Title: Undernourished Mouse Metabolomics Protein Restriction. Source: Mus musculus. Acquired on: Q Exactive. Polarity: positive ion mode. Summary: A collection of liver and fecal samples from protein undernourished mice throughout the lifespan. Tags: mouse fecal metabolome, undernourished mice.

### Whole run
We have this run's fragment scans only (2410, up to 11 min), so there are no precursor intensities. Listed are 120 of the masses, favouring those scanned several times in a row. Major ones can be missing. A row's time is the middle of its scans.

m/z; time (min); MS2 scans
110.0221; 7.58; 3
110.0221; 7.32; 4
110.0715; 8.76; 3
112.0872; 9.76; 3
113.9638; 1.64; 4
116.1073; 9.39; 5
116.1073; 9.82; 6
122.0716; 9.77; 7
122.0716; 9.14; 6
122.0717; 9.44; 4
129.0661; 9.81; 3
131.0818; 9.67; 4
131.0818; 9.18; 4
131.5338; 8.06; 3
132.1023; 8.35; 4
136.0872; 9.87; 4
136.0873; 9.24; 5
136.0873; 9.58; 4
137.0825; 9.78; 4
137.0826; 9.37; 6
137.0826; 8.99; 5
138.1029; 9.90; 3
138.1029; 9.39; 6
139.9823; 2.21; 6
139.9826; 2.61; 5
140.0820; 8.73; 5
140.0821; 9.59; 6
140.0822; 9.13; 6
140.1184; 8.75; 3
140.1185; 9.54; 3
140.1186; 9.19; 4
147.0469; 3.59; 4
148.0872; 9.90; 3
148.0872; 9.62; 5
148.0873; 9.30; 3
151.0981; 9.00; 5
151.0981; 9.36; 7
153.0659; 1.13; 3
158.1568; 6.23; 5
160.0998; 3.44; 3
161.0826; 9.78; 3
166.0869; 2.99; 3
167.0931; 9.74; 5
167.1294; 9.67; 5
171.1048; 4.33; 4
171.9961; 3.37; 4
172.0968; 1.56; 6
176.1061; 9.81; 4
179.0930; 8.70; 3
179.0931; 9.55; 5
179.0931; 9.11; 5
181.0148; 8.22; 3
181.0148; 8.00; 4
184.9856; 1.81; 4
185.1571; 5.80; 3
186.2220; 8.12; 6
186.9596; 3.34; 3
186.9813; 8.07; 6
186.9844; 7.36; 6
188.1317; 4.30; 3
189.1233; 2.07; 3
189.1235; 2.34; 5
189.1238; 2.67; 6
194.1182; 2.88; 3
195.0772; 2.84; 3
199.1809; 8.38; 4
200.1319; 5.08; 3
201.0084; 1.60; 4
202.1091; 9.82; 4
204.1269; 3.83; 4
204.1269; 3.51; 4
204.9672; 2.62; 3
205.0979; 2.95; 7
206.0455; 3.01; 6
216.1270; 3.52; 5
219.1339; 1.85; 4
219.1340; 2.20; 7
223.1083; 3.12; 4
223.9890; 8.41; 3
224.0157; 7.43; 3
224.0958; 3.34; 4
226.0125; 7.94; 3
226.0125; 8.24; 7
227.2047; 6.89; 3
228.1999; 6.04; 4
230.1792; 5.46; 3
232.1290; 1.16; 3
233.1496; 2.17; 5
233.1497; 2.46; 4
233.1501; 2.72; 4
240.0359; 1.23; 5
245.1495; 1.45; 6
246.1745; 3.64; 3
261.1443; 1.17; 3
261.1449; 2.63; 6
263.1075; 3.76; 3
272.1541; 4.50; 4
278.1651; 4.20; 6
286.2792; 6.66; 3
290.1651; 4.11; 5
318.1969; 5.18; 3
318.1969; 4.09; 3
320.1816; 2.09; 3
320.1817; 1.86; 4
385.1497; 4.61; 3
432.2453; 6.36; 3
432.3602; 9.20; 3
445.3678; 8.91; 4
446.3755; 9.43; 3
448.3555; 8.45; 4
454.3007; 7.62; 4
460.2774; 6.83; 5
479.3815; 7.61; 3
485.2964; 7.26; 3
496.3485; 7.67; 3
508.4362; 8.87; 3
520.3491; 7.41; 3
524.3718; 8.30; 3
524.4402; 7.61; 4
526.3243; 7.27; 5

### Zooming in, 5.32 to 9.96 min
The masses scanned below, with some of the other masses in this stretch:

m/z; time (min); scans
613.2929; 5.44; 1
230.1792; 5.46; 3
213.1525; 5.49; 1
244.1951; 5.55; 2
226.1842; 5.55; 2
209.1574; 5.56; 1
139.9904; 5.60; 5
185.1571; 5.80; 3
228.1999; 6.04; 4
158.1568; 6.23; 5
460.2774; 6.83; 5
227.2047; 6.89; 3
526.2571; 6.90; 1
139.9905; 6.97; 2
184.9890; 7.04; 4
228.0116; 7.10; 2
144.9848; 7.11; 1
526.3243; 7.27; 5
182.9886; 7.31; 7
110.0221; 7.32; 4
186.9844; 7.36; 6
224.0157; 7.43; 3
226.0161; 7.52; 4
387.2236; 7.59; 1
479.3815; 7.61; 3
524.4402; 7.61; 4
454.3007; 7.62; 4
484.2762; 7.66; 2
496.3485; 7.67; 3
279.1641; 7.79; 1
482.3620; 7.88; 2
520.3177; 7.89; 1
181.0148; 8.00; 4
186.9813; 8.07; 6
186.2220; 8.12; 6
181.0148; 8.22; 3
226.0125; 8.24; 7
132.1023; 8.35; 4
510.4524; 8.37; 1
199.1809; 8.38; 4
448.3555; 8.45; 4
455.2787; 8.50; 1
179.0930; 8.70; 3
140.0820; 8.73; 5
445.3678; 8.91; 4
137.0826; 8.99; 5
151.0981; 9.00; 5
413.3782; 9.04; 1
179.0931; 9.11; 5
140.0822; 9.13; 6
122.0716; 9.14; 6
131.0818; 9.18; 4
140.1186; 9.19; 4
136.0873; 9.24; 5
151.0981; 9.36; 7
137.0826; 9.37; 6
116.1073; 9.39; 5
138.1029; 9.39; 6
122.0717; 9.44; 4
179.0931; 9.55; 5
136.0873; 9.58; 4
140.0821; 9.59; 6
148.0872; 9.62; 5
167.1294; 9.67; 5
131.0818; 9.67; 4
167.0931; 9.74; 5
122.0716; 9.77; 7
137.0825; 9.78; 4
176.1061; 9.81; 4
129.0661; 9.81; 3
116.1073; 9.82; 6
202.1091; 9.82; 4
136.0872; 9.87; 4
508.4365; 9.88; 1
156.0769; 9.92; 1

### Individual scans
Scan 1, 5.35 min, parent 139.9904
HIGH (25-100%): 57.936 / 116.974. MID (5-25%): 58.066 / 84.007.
Likely inorganic or metal-containing ion.

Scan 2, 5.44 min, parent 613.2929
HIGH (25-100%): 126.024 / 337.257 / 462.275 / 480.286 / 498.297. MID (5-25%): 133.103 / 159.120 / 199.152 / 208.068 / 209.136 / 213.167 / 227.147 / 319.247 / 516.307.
Not annotated.

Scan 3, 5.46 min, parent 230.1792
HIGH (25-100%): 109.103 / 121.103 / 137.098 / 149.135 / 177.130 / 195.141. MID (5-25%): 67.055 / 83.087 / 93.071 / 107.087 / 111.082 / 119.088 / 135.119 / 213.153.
Neutral losses: NH3 to 213.153, H2O + NH3 to 195.141.

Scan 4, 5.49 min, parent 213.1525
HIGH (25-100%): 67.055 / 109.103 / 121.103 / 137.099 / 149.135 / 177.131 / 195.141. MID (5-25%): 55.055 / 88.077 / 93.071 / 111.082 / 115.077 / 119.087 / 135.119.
Neutral losses: H2O to 195.141, 2 H2O to 177.131.

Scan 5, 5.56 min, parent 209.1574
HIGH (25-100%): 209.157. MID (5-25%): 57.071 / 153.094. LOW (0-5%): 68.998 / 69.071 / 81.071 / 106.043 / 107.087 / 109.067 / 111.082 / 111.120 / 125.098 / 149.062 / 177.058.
Neutral losses: C4H8 to 153.094.

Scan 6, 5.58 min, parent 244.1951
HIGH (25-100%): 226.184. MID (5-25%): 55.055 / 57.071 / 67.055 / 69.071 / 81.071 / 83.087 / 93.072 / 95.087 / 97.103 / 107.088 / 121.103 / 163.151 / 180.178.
Neutral losses: H2O to 226.184, CH2O2 + H2O to 180.178.

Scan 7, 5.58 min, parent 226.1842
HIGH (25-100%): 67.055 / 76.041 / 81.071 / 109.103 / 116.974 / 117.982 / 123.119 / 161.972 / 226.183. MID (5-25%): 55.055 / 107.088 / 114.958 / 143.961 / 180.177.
Neutral losses: CH2O2 to 180.177.

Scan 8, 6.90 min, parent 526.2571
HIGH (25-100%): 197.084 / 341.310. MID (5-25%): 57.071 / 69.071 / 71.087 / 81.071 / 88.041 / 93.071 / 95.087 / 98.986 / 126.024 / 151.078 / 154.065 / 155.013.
Tentative composition C26H41NO8P+. Another ion of the same compound would help confirm this.
Assigned peaks: 154.065 = C11H8N+ | 197.084 = C13H11NO+• | 341.310 = C24H39N+•

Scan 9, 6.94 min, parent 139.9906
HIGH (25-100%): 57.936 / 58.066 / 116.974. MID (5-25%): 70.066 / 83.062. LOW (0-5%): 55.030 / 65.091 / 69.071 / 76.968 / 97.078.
Likely inorganic or metal-containing ion. A better scan would help confirm this.

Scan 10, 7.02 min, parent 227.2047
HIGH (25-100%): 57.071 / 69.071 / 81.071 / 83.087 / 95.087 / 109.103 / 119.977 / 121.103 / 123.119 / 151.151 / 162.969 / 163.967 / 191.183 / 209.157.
Neutral losses: 2 H2O to 191.183.

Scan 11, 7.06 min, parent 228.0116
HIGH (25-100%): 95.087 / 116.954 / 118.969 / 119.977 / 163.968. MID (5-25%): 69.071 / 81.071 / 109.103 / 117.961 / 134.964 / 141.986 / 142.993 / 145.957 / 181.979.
Likely inorganic or metal-containing ion.

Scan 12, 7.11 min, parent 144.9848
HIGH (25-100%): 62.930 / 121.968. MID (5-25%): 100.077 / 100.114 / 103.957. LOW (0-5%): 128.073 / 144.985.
Likely inorganic or metal-containing ion.

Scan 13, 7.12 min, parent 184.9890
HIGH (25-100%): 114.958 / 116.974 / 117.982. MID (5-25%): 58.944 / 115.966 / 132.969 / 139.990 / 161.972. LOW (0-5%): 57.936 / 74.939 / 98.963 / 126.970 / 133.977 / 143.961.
Likely inorganic or metal-containing ion.

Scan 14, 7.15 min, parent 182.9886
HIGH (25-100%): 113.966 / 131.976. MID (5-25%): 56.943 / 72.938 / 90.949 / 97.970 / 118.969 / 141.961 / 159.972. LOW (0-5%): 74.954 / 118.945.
Likely inorganic or metal-containing ion.

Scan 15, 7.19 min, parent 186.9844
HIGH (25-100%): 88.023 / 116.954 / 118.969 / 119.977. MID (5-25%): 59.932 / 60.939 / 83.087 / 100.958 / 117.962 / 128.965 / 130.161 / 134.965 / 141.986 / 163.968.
Likely inorganic or metal-containing ion.

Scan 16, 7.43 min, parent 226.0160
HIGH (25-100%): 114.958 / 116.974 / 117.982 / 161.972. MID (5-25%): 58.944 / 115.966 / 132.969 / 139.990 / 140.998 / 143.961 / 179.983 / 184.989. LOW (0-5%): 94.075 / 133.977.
Likely inorganic or metal-containing ion.

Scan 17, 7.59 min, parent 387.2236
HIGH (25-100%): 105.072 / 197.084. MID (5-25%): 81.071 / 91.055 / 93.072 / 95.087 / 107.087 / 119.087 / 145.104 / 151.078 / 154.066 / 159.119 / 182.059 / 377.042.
Unknown.

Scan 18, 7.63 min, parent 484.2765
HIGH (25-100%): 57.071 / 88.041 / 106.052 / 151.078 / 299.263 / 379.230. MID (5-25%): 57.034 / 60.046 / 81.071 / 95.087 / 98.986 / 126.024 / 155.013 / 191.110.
Small ions: 57.034 C3H5O+.

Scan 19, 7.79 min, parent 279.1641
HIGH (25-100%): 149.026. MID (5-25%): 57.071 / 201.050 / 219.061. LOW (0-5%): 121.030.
Ranked ion formulas (unconfirmed): C13H27O4S+, score 0.19.

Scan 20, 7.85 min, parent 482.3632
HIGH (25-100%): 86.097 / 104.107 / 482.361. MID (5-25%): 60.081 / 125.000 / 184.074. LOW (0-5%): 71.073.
LPC O-16:0, C24H52NO6P, [M+H]+ (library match). Branching and the place of the chain on the backbone are not determined.
Assigned peaks: 60.081 = C3H10N+ | 86.097 = C5H12N+ | 104.107 = C5H14NO+ | 125.000 = C2H6O4P+ | 184.074 = C5H15NO4P+ | 482.361 = C24H53NO6P+ precursor

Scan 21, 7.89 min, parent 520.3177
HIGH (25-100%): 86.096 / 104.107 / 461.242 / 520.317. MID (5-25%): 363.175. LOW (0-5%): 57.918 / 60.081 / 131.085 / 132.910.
Appears at about the same time as scan 20, and together they fit one molecule, C24H52NO6P, as [M+H]+ there and [M+K]+ here. Likely the lipid LPC O-16:0 (C24H52NO6P, [M+K]+). Another ion of the same compound would help confirm this.
Assigned peaks: 86.096 = C5H12N+ | 104.107 = C5H14NO+ | 461.242 = C21H43KO6P+ loss of C3H9N | 520.317 = C24H52KNO6P+ precursor

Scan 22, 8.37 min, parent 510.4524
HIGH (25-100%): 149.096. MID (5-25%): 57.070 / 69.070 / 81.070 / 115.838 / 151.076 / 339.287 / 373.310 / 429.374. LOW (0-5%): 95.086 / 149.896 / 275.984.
Tentative composition C31H60NO4+.
Assigned peaks: 57.070 = C4H9+ | 69.070 = C5H9+ | 81.070 = C6H9+ | 95.086 = C7H11+ | 149.096 = C10H13O+ | 151.076 = C9H11O2+ | 429.374 = C29H49O2+

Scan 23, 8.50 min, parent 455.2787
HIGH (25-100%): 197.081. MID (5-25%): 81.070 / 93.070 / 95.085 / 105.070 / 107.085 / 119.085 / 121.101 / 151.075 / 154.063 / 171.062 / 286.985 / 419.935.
Ranked ion formulas (unconfirmed): C28H39O5+, score 0.64. Under C28H39O5+: assigned ions: 197.081 C10H13O4+, 151.075 C9H11O2+, 121.101 C9H13+, 119.085 C9H11+, 107.085 C8H11+, 105.070 C8H9+, 95.085 C7H11+, 93.070 C7H9+, 81.070 C6H9+.

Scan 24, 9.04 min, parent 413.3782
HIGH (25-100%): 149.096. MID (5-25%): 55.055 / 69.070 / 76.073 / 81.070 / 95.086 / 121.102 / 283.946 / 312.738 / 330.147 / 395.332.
Tentative composition C29H49O+. Likely class: Prenol lipids.
Ranked candidates for C29H48O [M+H]+: 2,5,7,8-tetramethyl-2-(4,8,12-trimethyltridecyl)chromene, Cc1cc(C)c2c(c1C)OC(C)(CCCC(C)CCCC(C)CCCC(C)C)C=C2 (in silico) (0.10) | C=Cc1cc(C)c2c(c1)CCC(C)(CCCC(C)CCCC(C)CCCC(C)C)O2 (0.03) | Cc1c(C)c(C)c2c(c1C)CC=C(CCCC(C)CCCC(C)CCCC(C)C)O2 (0.03) | none of these (0.84)
Assigned peaks: 55.055 = C4H7+ | 69.070 = C5H9+ | 81.070 = C6H9+ | 95.086 = C7H11+ | 121.102 = C9H13+ | 149.096 = C10H13O+

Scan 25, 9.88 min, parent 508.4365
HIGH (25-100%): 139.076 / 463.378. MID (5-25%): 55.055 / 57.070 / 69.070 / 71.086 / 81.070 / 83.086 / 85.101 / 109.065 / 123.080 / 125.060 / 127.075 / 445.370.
C31H58NO4+; most likely C31H54O4 as [M+NH4]+. No structure assigned.
Assigned peaks: 55.055 = C4H7+ | 57.070 = C4H9+ | 69.070 = C5H9+ | 71.086 = C5H11+ | 81.070 = C6H9+ | 83.086 = C6H11+ | 85.101 = C6H13+ | 109.065 = C7H9O+ | 123.080 = C8H11O+ | 125.060 = C7H9O2+ | 127.075 = C7H11O2+ | 139.076 = C8H11O2+ | 445.370 = C29H49O3+ | 463.378 = C29H51O4+ loss of C2H7N

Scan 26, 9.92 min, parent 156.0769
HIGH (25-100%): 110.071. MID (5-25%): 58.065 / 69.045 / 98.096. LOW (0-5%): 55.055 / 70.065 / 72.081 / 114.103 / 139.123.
[M+H]+ of C6H9N3O2; best candidate, uncertain: histidine, NC(Cc1c[nH]cn1)C(=O)O.
Ranked candidates for C6H9N3O2 [M+H]+: histidine, NC(Cc1c[nH]cn1)C(=O)O (0.59) | none of these (0.41)
Assigned peaks: 58.065 = C3H8N+ loss of C3H2N2O2 | 69.045 = C3H5N2+ loss of C3H5NO2 | 70.065 = C4H8N+ loss of C2H2N2O2 | 110.071 = C5H8N3+ loss of CH2O2

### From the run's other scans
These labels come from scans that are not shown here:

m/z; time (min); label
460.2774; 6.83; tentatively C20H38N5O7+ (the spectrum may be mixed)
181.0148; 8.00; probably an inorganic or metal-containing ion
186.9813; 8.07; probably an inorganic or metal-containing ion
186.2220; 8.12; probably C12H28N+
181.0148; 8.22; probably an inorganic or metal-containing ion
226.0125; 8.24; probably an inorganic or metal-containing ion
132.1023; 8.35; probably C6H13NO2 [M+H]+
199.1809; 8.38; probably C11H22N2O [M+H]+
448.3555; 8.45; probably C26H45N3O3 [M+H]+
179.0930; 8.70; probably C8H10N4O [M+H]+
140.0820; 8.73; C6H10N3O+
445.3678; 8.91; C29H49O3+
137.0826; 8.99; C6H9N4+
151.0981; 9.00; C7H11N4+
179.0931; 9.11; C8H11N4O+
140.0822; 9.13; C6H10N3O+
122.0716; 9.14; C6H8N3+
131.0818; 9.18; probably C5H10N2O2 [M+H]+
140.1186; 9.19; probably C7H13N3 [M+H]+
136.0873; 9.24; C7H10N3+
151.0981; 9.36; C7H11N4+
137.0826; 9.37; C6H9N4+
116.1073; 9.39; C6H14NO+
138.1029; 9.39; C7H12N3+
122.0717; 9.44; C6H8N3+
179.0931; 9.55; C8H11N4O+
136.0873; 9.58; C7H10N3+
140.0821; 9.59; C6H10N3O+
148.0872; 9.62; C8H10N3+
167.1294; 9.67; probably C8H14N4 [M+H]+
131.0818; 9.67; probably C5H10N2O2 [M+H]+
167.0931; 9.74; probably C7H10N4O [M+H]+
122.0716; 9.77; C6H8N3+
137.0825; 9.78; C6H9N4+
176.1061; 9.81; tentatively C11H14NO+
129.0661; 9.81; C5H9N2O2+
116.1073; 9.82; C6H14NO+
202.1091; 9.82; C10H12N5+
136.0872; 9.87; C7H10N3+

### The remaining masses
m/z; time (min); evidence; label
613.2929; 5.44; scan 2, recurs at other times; not assigned (perhaps background, or a peak's tail)
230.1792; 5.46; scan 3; not assigned
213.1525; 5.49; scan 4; not assigned
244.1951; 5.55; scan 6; not assigned
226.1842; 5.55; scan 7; not assigned
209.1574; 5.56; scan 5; not assigned
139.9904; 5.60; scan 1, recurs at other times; probably an inorganic or metal-containing ion (perhaps background, or a peak's tail)
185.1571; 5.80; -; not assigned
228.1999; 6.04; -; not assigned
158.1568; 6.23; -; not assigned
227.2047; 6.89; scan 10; not assigned
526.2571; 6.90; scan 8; tentatively C26H41NO8P+
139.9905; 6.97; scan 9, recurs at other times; probably an inorganic or metal-containing ion (perhaps background, or a peak's tail)
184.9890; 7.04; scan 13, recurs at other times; probably an inorganic or metal-containing ion (perhaps background, or a peak's tail)
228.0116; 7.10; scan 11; probably an inorganic or metal-containing ion
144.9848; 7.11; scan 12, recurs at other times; probably an inorganic or metal-containing ion (perhaps background, or a peak's tail)
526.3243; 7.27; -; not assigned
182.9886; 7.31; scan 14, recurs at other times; probably an inorganic or metal-containing ion (perhaps background, or a peak's tail)
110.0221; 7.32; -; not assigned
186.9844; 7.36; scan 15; probably an inorganic or metal-containing ion
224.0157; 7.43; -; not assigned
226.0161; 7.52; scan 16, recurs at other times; probably an inorganic or metal-containing ion (perhaps background, or a peak's tail)
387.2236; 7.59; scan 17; not assigned
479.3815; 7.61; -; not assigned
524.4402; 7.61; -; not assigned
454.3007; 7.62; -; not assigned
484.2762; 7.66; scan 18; not assigned
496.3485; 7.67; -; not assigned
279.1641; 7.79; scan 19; not assigned
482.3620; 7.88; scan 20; putatively LPC O-16:0, C24H52NO6P [M+H]+
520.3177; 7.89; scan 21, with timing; probably [M+K]+ of the molecule that gives 482.3620 (putatively LPC O-16:0)
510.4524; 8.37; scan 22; tentatively C31H60NO4+
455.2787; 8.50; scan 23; not assigned
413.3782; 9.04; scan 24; tentatively C29H49O+
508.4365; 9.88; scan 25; probably C31H54O4 [M+NH4]+
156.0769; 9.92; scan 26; tentatively histidine, C6H9N3O2 [M+H]+

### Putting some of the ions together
- At 7.88 min, 2 masses probably come from one molecule, putatively LPC O-16:0 (C24H52NO6P): 482.3620 [M+H]+ and 520.3177 [M+K]+.